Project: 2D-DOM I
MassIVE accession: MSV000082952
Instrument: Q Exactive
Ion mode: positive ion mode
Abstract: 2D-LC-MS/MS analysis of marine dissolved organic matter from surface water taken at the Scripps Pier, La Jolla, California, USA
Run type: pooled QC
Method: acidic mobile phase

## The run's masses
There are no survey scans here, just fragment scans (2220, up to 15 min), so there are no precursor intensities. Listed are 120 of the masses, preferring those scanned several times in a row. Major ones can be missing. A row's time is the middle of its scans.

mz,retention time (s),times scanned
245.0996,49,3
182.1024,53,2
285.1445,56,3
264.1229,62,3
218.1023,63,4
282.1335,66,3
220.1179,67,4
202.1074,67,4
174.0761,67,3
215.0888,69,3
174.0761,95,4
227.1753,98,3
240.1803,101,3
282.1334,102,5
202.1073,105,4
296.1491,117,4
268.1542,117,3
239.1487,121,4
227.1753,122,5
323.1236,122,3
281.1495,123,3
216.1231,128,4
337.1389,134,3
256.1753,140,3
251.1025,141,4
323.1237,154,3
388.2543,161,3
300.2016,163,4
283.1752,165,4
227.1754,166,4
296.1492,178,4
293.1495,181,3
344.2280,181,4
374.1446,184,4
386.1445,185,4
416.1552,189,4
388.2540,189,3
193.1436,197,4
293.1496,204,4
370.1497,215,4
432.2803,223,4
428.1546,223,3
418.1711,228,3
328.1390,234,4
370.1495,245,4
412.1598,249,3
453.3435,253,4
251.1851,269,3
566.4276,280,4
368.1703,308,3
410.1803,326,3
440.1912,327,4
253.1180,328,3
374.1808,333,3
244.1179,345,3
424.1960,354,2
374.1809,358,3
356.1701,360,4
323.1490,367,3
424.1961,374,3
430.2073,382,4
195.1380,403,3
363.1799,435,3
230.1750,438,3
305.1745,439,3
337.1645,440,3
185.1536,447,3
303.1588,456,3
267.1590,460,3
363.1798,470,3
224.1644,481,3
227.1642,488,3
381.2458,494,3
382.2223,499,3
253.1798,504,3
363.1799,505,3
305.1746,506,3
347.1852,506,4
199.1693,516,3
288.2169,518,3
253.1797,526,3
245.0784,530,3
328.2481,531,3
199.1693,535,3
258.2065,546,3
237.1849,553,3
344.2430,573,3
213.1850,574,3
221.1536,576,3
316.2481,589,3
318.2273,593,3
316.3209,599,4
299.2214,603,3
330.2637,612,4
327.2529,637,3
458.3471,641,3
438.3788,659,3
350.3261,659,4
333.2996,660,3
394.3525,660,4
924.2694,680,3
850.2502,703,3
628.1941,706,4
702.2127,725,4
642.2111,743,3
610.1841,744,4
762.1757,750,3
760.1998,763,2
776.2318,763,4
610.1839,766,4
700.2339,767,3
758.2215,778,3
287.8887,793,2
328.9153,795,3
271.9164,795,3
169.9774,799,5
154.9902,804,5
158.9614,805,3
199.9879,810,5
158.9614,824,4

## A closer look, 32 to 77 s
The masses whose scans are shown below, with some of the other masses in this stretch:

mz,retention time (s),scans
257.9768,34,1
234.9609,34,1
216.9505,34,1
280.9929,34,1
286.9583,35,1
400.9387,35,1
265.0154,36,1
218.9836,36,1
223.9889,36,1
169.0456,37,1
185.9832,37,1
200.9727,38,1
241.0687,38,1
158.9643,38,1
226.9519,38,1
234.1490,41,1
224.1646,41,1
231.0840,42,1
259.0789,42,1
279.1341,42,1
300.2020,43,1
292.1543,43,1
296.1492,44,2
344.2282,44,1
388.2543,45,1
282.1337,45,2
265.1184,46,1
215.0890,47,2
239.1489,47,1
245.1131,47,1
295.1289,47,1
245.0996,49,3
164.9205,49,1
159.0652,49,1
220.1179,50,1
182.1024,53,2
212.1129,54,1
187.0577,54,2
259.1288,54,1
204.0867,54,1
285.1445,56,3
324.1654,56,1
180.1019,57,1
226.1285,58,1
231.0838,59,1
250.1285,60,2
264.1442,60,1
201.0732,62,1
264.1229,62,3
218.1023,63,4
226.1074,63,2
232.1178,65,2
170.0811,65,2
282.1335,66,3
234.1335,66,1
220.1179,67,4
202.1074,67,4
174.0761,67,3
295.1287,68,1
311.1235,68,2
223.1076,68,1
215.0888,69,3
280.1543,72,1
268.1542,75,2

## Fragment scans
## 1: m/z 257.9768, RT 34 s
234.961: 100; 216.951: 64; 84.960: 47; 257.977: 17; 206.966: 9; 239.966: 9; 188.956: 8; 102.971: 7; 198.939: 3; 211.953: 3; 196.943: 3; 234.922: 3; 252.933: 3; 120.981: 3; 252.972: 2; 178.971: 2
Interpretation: Reads as inorganic or metal-containing ion.

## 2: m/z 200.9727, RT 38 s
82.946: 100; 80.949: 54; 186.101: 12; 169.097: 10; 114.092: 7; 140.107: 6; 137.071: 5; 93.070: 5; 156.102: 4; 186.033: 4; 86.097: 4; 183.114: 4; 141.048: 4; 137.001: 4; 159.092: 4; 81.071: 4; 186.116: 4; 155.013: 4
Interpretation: No confident formula. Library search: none.

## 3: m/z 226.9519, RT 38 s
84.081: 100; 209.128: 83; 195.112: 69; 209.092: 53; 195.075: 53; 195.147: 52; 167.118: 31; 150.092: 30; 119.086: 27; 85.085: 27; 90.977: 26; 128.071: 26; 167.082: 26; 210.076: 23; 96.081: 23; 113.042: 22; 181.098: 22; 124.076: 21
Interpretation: No confident formula. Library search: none.

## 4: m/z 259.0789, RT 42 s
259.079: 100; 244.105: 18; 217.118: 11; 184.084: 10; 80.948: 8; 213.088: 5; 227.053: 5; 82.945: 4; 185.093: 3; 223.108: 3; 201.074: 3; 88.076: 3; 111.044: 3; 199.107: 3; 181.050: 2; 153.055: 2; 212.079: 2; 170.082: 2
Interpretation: Best ion formula, uncertain: C9H16NaO7+. Another ion of the same compound would help confirm this.

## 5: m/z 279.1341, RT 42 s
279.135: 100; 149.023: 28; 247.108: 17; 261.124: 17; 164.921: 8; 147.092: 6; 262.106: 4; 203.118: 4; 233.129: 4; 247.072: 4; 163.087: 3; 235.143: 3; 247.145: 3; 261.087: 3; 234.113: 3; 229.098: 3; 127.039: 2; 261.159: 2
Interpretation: Ion formula C14H19N2O4+; adduct and structure open.
Peak formulas, by exact mass:
  127.039 C6H7O3+
  147.092 C9H11N2+
  149.023 C8H5O3+
  163.087 C9H11N2O+
  203.118 C12H15N2O+
  229.098 C13H13N2O2+
  233.129 C13H17N2O2+
  234.113 C13H16NO3+
  247.108 C13H15N2O3+
  261.124 C14H17N2O3+
  279.135 C14H19N2O4+ (precursor)

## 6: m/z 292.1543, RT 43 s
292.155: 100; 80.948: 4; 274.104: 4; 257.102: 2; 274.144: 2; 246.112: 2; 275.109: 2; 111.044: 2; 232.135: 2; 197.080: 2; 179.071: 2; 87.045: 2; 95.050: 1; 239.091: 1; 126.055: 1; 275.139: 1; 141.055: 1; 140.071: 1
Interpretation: Best ion formula, uncertain: C16H22NO4+.
Peak formulas, by exact mass:
  87.045 C4H7O2+
  95.050 C6H7O+
  111.044 C6H7O2+
  126.055 C6H8NO2+
  140.071 C7H10NO2+
  141.055 C7H9O3+
  179.071 C10H11O3+
  232.135 C14H18NO2+
  246.112 C14H16NO3+
  274.144 C16H20NO3+
  292.155 C16H22NO4+ (precursor)

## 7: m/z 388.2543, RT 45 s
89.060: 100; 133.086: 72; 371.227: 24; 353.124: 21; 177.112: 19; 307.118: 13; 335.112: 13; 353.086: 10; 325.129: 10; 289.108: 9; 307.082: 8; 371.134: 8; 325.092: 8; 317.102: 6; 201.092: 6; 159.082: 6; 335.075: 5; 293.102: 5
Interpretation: [M+NH4]+ of C16H34O9; best candidate, uncertain: Octaethylene glycol, OCCOCCOCCOCCOCCOCCOCCOCCO. Likely class: Organooxygen compounds.
Structure candidates for C16H34O9 [M+NH4]+, most likely first:
  Octaethylene glycol, OCCOCCOCCOCCOCCOCCOCCOCCO 59%
  none of these 41%
Peak formulas, by exact mass:
  89.060 C4H9O2+
  133.086 C6H13O3+
  159.082 C11H11O+
  177.112 C8H17O4+
  201.092 C13H13O2+

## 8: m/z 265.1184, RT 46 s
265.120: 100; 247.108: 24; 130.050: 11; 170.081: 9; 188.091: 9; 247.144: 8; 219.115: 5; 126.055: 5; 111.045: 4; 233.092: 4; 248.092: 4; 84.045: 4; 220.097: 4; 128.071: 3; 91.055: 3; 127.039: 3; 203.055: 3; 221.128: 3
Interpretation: Ion formula C13H17N2O4+; adduct and structure open.
Peak formulas, by exact mass:
  84.045 C4H6NO+
  91.055 C7H7+
  111.045 C6H7O2+
  126.055 C6H8NO2+
  127.039 C6H7O3+
  128.071 C6H10NO2+
  130.050 C5H8NO3+
  170.081 C8H12NO3+
  188.091 C8H14NO4+
  220.097 C12H14NO3+
  221.128 C12H17N2O2+
  233.092 C12H13N2O3+
  247.108 C13H15N2O3+
  248.092 C13H14NO4+
  265.120 C13H17N2O4+ (precursor)

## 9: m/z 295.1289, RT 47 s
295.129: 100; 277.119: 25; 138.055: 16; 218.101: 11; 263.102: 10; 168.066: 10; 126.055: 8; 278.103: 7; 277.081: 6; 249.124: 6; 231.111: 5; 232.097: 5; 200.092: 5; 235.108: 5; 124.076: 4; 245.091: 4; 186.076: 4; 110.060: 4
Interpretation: Ion formula C14H19N2O5+; adduct and structure open.
Peak formulas, by exact mass:
  110.060 C6H8NO+
  124.076 C7H10NO+
  126.055 C6H8NO2+
  138.055 C7H8NO2+
  168.066 C8H10NO3+
  186.076 C8H12NO4+
  200.092 C9H14NO4+
  232.097 C13H14NO3+
  235.108 C12H15N2O3+
  249.124 C13H17N2O3+
  263.102 C13H15N2O4+
  277.119 C14H17N2O4+
  278.103 C14H16NO5+
  295.129 C14H19N2O5+ (precursor)

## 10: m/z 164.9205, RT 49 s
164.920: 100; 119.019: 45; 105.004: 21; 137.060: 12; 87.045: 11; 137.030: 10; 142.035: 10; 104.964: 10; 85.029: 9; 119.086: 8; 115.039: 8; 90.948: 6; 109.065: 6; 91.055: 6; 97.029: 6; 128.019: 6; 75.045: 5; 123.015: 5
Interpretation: No confident formula. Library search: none.

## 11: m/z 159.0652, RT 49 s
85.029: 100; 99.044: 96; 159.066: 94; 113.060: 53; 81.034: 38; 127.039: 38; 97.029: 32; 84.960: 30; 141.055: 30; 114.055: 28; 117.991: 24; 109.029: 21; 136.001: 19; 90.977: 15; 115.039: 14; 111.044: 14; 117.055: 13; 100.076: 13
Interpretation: Ion formula C7H11O4+; adduct and structure open.
Peak formulas, by exact mass:
  81.034 C5H5O+
  85.029 C4H5O2+
  97.029 C5H5O2+
  99.044 C5H7O2+
  109.029 C6H5O2+
  111.044 C6H7O2+
  113.060 C6H9O2+
  115.039 C5H7O3+
  117.055 C5H9O3+
  127.039 C6H7O3+
  141.055 C7H9O3+
  159.066 C7H11O4+ (precursor)

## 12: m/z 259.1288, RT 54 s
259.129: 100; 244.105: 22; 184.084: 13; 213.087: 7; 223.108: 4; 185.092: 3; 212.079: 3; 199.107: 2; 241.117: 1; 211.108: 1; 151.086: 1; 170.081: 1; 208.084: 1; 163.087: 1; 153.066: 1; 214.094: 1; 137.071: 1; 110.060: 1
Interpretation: C11H19N2O5+; most likely C11H18N2O5 as [M+H]+. No structure assigned.
Structure candidates for C11H18N2O5 [M+H]+, most likely first:
  aplysiapalythine C, CN=C1CC(O)(CO)CC(NCC(=O)O)=C1OC 29%
  COC1=C(NC=C(O)CO)CC(O)(CO)CC1=N (in silico) 6%
  none of these 65%
Peak formulas, by exact mass:
  151.086 C8H11N2O+
  170.081 C8H12NO3+
  184.084 C8H12N2O3+•
  185.092 C8H13N2O3+
  199.107 C9H15N2O3+
  211.108 C10H15N2O3+
  212.079 C9H12N2O4+•
  213.087 C9H13N2O4+
  223.108 C11H15N2O3+
  244.105 C10H16N2O5+•
  259.129 C11H19N2O5+ (precursor)

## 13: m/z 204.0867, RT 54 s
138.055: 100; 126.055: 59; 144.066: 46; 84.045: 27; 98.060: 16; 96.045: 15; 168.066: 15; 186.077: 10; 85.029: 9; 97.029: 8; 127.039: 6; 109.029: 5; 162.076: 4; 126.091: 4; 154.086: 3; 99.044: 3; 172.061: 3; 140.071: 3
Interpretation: Ion formula C8H14NO5+; adduct and structure open. Possibly formed in the source.
Peak formulas, by exact mass:
  84.045 C4H6NO+
  85.029 C4H5O2+
  96.045 C5H6NO+
  97.029 C5H5O2+
  98.060 C5H8NO+
  109.029 C6H5O2+
  126.055 C6H8NO2+
  127.039 C6H7O3+
  138.055 C7H8NO2+
  144.066 C6H10NO3+
  168.066 C8H10NO3+
  186.077 C8H12NO4+

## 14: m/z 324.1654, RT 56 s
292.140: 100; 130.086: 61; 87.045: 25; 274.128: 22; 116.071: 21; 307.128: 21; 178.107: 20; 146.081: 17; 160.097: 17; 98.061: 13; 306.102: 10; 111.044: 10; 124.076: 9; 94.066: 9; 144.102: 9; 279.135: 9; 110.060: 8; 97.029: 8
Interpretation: C13H26NO8+; most likely C13H25NO8 as [M+H]+. No structure assigned. Likely class: Organooxygen compounds.
Peak formulas, by exact mass:
  87.045 C4H7O2+
  94.066 C6H8N+
  97.029 C5H5O2+
  98.061 C5H8NO+
  110.060 C6H8NO+
  111.044 C6H7O2+
  116.071 C5H10NO2+
  124.076 C7H10NO+
  130.086 C6H12NO2+
  144.102 C7H14NO2+
  146.081 C6H12NO3+
  160.097 C7H14NO3+
  178.107 C7H16NO4+
  292.140 C12H22NO7+

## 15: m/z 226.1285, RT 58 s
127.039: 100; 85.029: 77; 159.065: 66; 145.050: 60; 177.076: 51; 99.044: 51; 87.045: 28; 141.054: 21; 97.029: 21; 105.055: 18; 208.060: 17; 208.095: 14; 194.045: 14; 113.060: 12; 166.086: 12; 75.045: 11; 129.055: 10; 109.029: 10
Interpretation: C8H20NO6+; most likely C8H16O6 as [M+NH4]+. No structure assigned. Likely class: Organooxygen compounds.
Peak formulas, by exact mass:
  75.045 C3H7O2+
  85.029 C4H5O2+
  87.045 C4H7O2+
  97.029 C5H5O2+
  99.044 C5H7O2+
  105.055 C4H9O3+
  109.029 C6H5O2+
  113.060 C6H9O2+
  127.039 C6H7O3+
  129.055 C6H9O3+
  141.054 C7H9O3+
  145.050 C6H9O4+
  159.065 C7H11O4+
  177.076 C7H13O5+

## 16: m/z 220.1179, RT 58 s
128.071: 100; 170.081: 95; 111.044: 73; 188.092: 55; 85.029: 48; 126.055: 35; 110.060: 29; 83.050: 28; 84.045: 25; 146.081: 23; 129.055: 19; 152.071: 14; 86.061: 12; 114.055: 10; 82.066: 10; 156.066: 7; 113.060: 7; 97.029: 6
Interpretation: C9H18NO5+; most likely C9H17NO5 as [M+H]+. No structure assigned. Likely class: Organooxygen compounds.
Peak formulas, by exact mass:
  82.066 C5H8N+
  83.050 C5H7O+
  84.045 C4H6NO+
  85.029 C4H5O2+
  86.061 C4H8NO+
  97.029 C5H5O2+
  110.060 C6H8NO+
  111.044 C6H7O2+
  113.060 C6H9O2+
  114.055 C5H8NO2+
  126.055 C6H8NO2+
  128.071 C6H10NO2+
  129.055 C6H9O3+
  146.081 C6H12NO3+
  152.071 C8H10NO2+
  156.066 C7H10NO3+
  170.081 C8H12NO3+
  188.092 C8H14NO4+

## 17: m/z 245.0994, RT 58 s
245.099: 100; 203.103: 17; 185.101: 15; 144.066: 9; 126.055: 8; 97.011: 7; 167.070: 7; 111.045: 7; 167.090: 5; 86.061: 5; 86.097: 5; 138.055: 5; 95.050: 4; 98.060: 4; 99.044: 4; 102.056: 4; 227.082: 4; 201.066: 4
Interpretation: Small ions: 138.055 C7H8NO2+, 126.055 C6H8NO2+, 98.060 C5H8NO+. No confident formula. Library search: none.

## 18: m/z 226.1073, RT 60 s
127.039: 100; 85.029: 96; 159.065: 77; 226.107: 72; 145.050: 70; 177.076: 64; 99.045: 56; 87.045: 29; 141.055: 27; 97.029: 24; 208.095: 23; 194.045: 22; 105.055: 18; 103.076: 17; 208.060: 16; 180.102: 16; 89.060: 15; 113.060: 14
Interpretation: Ion C11H16NO4+; neutral C11H15NO4, RDBE 5; structure open.
Peak formulas, by exact mass:
  85.029 C4H5O2+
  87.045 C4H7O2+
  89.060 C4H9O2+
  97.029 C5H5O2+
  99.045 C5H7O2+
  103.076 C5H11O2+
  105.055 C4H9O3+
  113.060 C6H9O2+
  127.039 C6H7O3+
  141.055 C7H9O3+
  145.050 C6H9O4+
  159.065 C7H11O4+
  180.102 C10H14NO2+
  226.107 C11H16NO4+ (precursor)

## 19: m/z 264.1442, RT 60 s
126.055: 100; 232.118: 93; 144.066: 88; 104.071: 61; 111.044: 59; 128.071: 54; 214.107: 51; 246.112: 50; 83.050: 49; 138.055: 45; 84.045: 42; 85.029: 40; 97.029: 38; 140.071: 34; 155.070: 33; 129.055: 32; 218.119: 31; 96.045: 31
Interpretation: Best ion formula, uncertain: C11H22NO6+.
Peak formulas, by exact mass:
  83.050 C5H7O+
  84.045 C4H6NO+
  85.029 C4H5O2+
  96.045 C5H6NO+
  97.029 C5H5O2+
  104.071 C4H10NO2+
  111.044 C6H7O2+
  126.055 C6H8NO2+
  128.071 C6H10NO2+
  129.055 C6H9O3+
  138.055 C7H8NO2+
  140.071 C7H10NO2+
  144.066 C6H10NO3+
  155.070 C8H11O3+
  214.107 C10H16NO4+
  232.118 C10H18NO5+

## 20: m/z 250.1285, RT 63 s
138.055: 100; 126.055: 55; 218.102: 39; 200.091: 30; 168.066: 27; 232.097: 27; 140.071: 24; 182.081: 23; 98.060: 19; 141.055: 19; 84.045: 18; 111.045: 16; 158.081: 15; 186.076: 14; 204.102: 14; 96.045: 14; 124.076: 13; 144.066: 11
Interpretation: C10H20NO6+; most likely C10H19NO6 as [M+H]+. No structure assigned. Likely class: Organooxygen compounds.
Peak formulas, by exact mass:
  84.045 C4H6NO+
  96.045 C5H6NO+
  98.060 C5H8NO+
  111.045 C6H7O2+
  124.076 C7H10NO+
  126.055 C6H8NO2+
  138.055 C7H8NO2+
  140.071 C7H10NO2+
  141.055 C7H9O3+
  144.066 C6H10NO3+
  158.081 C7H12NO3+
  168.066 C8H10NO3+
  182.081 C9H12NO3+
  186.076 C8H12NO4+
  200.091 C9H14NO4+
  218.102 C9H16NO5+

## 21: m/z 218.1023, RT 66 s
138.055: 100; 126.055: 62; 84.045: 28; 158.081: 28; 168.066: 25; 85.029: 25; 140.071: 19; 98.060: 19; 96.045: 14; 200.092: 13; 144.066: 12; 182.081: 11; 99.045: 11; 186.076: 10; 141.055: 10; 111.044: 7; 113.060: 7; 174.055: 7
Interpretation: Ion formula C9H16NO5+; adduct and structure open.
Peak formulas, by exact mass:
  84.045 C4H6NO+
  85.029 C4H5O2+
  96.045 C5H6NO+
  98.060 C5H8NO+
  99.045 C5H7O2+
  111.044 C6H7O2+
  113.060 C6H9O2+
  126.055 C6H8NO2+
  138.055 C7H8NO2+
  140.071 C7H10NO2+
  141.055 C7H9O3+
  144.066 C6H10NO3+
  158.081 C7H12NO3+
  168.066 C8H10NO3+
  182.081 C9H12NO3+
  186.076 C8H12NO4+
  200.092 C9H14NO4+

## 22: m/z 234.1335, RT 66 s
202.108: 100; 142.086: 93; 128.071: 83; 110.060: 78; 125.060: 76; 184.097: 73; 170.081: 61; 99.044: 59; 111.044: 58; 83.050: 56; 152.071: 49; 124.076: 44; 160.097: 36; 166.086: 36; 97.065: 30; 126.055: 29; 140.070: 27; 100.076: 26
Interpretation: Tentatively N-(4-hydroxy-2,5-dimethoxy-6-methyloxan-3-yl)acetamide, COC1OC(C)C(OC)C(O)C1NC(C)=O or a related isomer (C10H19NO5, [M+H]+). Likely class: Organooxygen compounds.
Peak formulas, by exact mass:
  83.050 C5H7O+
  97.065 C6H9O+
  99.044 C5H7O2+
  100.076 C5H10NO+
  110.060 C6H8NO+
  111.044 C6H7O2+
  124.076 C7H10NO+
  125.060 C7H9O2+
  126.055 C6H8NO2+
  128.071 C6H10NO2+
  140.070 C7H10NO2+
  142.086 C7H12NO2+
  152.071 C8H10NO2+
  160.097 C7H14NO3+
  166.086 C9H12NO2+
  170.081 C8H12NO3+
  184.097 C9H14NO3+
  202.108 C9H16NO4+

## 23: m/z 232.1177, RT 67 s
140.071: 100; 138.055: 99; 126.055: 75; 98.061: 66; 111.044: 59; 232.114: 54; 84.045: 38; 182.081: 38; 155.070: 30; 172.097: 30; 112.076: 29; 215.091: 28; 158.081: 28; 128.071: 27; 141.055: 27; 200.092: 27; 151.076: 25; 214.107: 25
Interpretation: Ion formula C10H18NO5+; adduct and structure open.
Peak formulas, by exact mass:
  84.045 C4H6NO+
  98.061 C5H8NO+
  111.044 C6H7O2+
  112.076 C6H10NO+
  126.055 C6H8NO2+
  128.071 C6H10NO2+
  138.055 C7H8NO2+
  140.071 C7H10NO2+
  141.055 C7H9O3+
  151.076 C9H11O2+
  155.070 C8H11O3+
  158.081 C7H12NO3+
  172.097 C8H14NO3+
  182.081 C9H12NO3+
  200.092 C9H14NO4+
  214.107 C10H16NO4+
  215.091 C10H15O5+

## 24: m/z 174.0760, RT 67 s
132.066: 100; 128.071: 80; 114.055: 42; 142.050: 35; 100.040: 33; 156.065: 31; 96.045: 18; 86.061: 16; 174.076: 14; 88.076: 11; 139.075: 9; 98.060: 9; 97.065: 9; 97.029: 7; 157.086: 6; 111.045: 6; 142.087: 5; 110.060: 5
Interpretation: C7H12NO4+; most likely C7H11NO4 as [M+H]+. No structure assigned.
Peak formulas, by exact mass:
  86.061 C4H8NO+
  88.076 C4H10NO+
  96.045 C5H6NO+
  97.029 C5H5O2+
  97.065 C6H9O+
  98.060 C5H8NO+
  100.040 C4H6NO2+
  110.060 C6H8NO+
  111.045 C6H7O2+
  114.055 C5H8NO2+
  128.071 C6H10NO2+
  132.066 C5H10NO3+
  142.050 C6H8NO3+
  156.065 C7H10NO3+
  174.076 C7H12NO4+ (precursor)

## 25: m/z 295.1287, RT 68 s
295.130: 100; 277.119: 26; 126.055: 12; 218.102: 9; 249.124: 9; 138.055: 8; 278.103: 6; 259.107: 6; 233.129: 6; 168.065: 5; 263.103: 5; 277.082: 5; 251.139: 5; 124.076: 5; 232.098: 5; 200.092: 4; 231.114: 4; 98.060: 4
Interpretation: Ion formula C14H19N2O5+; adduct and structure open.
Peak formulas, by exact mass:
  98.060 C5H8NO+
  124.076 C7H10NO+
  126.055 C6H8NO2+
  138.055 C7H8NO2+
  168.065 C8H10NO3+
  200.092 C9H14NO4+
  231.114 C13H15N2O2+
  232.098 C13H14NO3+
  233.129 C13H17N2O2+
  249.124 C13H17N2O3+
  251.139 C13H19N2O3+
  263.103 C13H15N2O4+
  277.119 C14H17N2O4+
  278.103 C14H16NO5+
  295.130 C14H19N2O5+ (precursor)

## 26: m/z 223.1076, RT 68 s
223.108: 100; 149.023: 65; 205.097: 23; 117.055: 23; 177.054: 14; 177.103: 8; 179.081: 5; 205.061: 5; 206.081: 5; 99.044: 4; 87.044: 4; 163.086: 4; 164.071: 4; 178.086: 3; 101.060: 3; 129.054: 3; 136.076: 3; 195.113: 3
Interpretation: Ion formula C11H15N2O3+; adduct and structure open.
Peak formulas, by exact mass:
  87.044 C4H7O2+
  99.044 C5H7O2+
  101.060 C5H9O2+
  117.055 C5H9O3+
  129.054 C6H9O3+
  136.076 C8H10NO+
  149.023 C8H5O3+
  163.086 C9H11N2O+
  164.071 C9H10NO2+
  177.054 C10H9O3+
  177.103 C10H13N2O+
  179.081 C9H11N2O2+
  195.113 C10H15N2O2+
  205.097 C11H13N2O2+
  206.081 C11H12NO3+
  223.108 C11H15N2O3+ (precursor)

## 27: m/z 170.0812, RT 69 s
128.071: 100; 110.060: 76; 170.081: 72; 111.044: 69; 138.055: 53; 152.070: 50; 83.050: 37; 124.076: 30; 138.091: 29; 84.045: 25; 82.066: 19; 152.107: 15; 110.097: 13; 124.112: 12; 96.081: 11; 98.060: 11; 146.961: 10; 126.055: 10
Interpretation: Ion formula C8H12NO3+; adduct and structure open. Possibly formed in the source.
Peak formulas, by exact mass:
  82.066 C5H8N+
  83.050 C5H7O+
  84.045 C4H6NO+
  96.081 C6H10N+
  98.060 C5H8NO+
  110.060 C6H8NO+
  111.044 C6H7O2+
  124.076 C7H10NO+
  126.055 C6H8NO2+
  128.071 C6H10NO2+
  138.055 C7H8NO2+
  152.070 C8H10NO2+
  170.081 C8H12NO3+ (precursor)

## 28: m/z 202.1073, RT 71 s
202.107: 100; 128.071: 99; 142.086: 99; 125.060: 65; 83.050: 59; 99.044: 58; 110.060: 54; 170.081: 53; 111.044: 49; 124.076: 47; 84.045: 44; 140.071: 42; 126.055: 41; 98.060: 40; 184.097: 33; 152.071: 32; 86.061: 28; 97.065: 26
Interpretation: This mass peaks at the same time as that of scan 16, and the two masses fit one molecule, C9H17NO5, as [M+H]+ there and [M+H-H2O]+ here. The ion is then C9H16NO4+.
Peak formulas, by exact mass:
  83.050 C5H7O+
  84.045 C4H6NO+
  86.061 C4H8NO+
  97.065 C6H9O+
  98.060 C5H8NO+
  99.044 C5H7O2+
  110.060 C6H8NO+
  111.044 C6H7O2+
  124.076 C7H10NO+
  125.060 C7H9O2+
  126.055 C6H8NO2+
  128.071 C6H10NO2+
  140.071 C7H10NO2+
  142.086 C7H12NO2+
  152.071 C8H10NO2+
  170.081 C8H12NO3+
  184.097 C9H14NO3+
  202.107 C9H16NO4+ (precursor)

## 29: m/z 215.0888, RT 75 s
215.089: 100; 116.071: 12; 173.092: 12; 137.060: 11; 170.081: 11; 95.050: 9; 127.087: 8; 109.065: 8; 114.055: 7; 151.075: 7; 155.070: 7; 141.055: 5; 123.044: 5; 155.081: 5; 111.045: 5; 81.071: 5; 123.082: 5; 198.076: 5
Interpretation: C8H16NaO5+; most likely C8H16O5 as [M+Na]+. No structure assigned.

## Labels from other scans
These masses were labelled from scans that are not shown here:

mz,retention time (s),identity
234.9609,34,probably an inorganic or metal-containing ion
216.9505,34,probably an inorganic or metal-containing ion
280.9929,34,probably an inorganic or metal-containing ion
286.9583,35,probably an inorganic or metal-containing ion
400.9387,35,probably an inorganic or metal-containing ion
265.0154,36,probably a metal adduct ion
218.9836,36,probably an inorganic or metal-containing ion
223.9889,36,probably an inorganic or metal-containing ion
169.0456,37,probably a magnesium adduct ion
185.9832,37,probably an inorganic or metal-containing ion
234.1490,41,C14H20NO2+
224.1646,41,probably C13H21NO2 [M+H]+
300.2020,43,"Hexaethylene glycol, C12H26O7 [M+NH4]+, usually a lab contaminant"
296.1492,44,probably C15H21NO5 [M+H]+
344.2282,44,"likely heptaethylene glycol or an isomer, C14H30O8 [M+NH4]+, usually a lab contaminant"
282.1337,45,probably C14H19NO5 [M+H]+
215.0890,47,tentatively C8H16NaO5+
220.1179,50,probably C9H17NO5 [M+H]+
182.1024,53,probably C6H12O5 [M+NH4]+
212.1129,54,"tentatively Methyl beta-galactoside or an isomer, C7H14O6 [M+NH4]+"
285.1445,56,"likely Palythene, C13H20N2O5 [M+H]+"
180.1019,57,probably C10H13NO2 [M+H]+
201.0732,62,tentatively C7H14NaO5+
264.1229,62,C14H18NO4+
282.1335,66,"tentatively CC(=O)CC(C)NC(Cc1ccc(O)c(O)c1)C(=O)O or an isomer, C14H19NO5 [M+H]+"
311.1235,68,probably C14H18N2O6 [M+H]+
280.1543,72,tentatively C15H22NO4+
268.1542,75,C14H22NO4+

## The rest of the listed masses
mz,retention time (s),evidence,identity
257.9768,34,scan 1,probably an inorganic or metal-containing ion
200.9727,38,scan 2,unknown
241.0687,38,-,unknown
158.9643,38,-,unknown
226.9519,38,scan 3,unknown
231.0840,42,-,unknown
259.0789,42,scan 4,tentatively C9H16NaO7+
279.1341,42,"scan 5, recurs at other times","C14H19N2O4+ (perhaps background, or a peak's tail)"
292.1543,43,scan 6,tentatively C16H22NO4+
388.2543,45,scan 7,"tentatively Octaethylene glycol, C16H34O9 [M+NH4]+, usually a lab contaminant"
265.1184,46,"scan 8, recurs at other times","C13H17N2O4+ (perhaps background, or a peak's tail)"
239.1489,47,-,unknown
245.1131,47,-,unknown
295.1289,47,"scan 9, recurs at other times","C14H19N2O5+ (perhaps background, or a peak's tail)"
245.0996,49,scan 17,unknown
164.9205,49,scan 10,unknown
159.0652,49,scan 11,C7H11O4+
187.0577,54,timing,probably [M+Na]+ of the molecule that gives 182.1024 (C6H12O5)
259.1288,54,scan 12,probably C11H18N2O5 [M+H]+
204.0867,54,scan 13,C8H14NO5+
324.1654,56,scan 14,probably C13H25NO8 [M+H]+
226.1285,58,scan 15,probably C8H16O6 [M+NH4]+
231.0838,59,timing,probably [M+Na]+ of the molecule that gives 226.1285 (C8H16O6)
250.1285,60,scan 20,probably C10H19NO6 [M+H]+
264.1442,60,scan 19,tentatively C11H22NO6+
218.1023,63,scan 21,C9H16NO5+
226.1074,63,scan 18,C11H16NO4+
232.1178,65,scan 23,C10H18NO5+
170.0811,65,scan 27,C8H12NO3+
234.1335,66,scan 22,"tentatively N-(4-hydroxy-2,5-dimethoxy-6-methyloxan-3-yl)acetamide or an isomer, C10H19NO5 [M+H]+"
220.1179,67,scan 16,probably C9H17NO5 [M+H]+
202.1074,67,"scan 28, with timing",probably [M+H-H2O]+ of the molecule that gives 220.1179 (C9H17NO5)
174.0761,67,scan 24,probably C7H11NO4 [M+H]+
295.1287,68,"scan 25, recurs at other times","C14H19N2O5+ (perhaps background, or a peak's tail)"
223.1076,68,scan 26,C11H15N2O3+
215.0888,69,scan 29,probably C8H16O5 [M+Na]+

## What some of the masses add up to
- At 53 s, 2 masses probably come from one molecule, C6H12O5: 182.1024 [M+NH4]+ and 187.0577 [M+Na]+.
- At 58 s, 2 masses probably come from one molecule, C8H16O6: 226.1285 [M+NH4]+ and 231.0838 [M+Na]+.
- At 67 s, 2 masses probably come from one molecule, C9H17NO5: 220.1179 [M+H]+ and 202.1074 [M+H-H2O]+.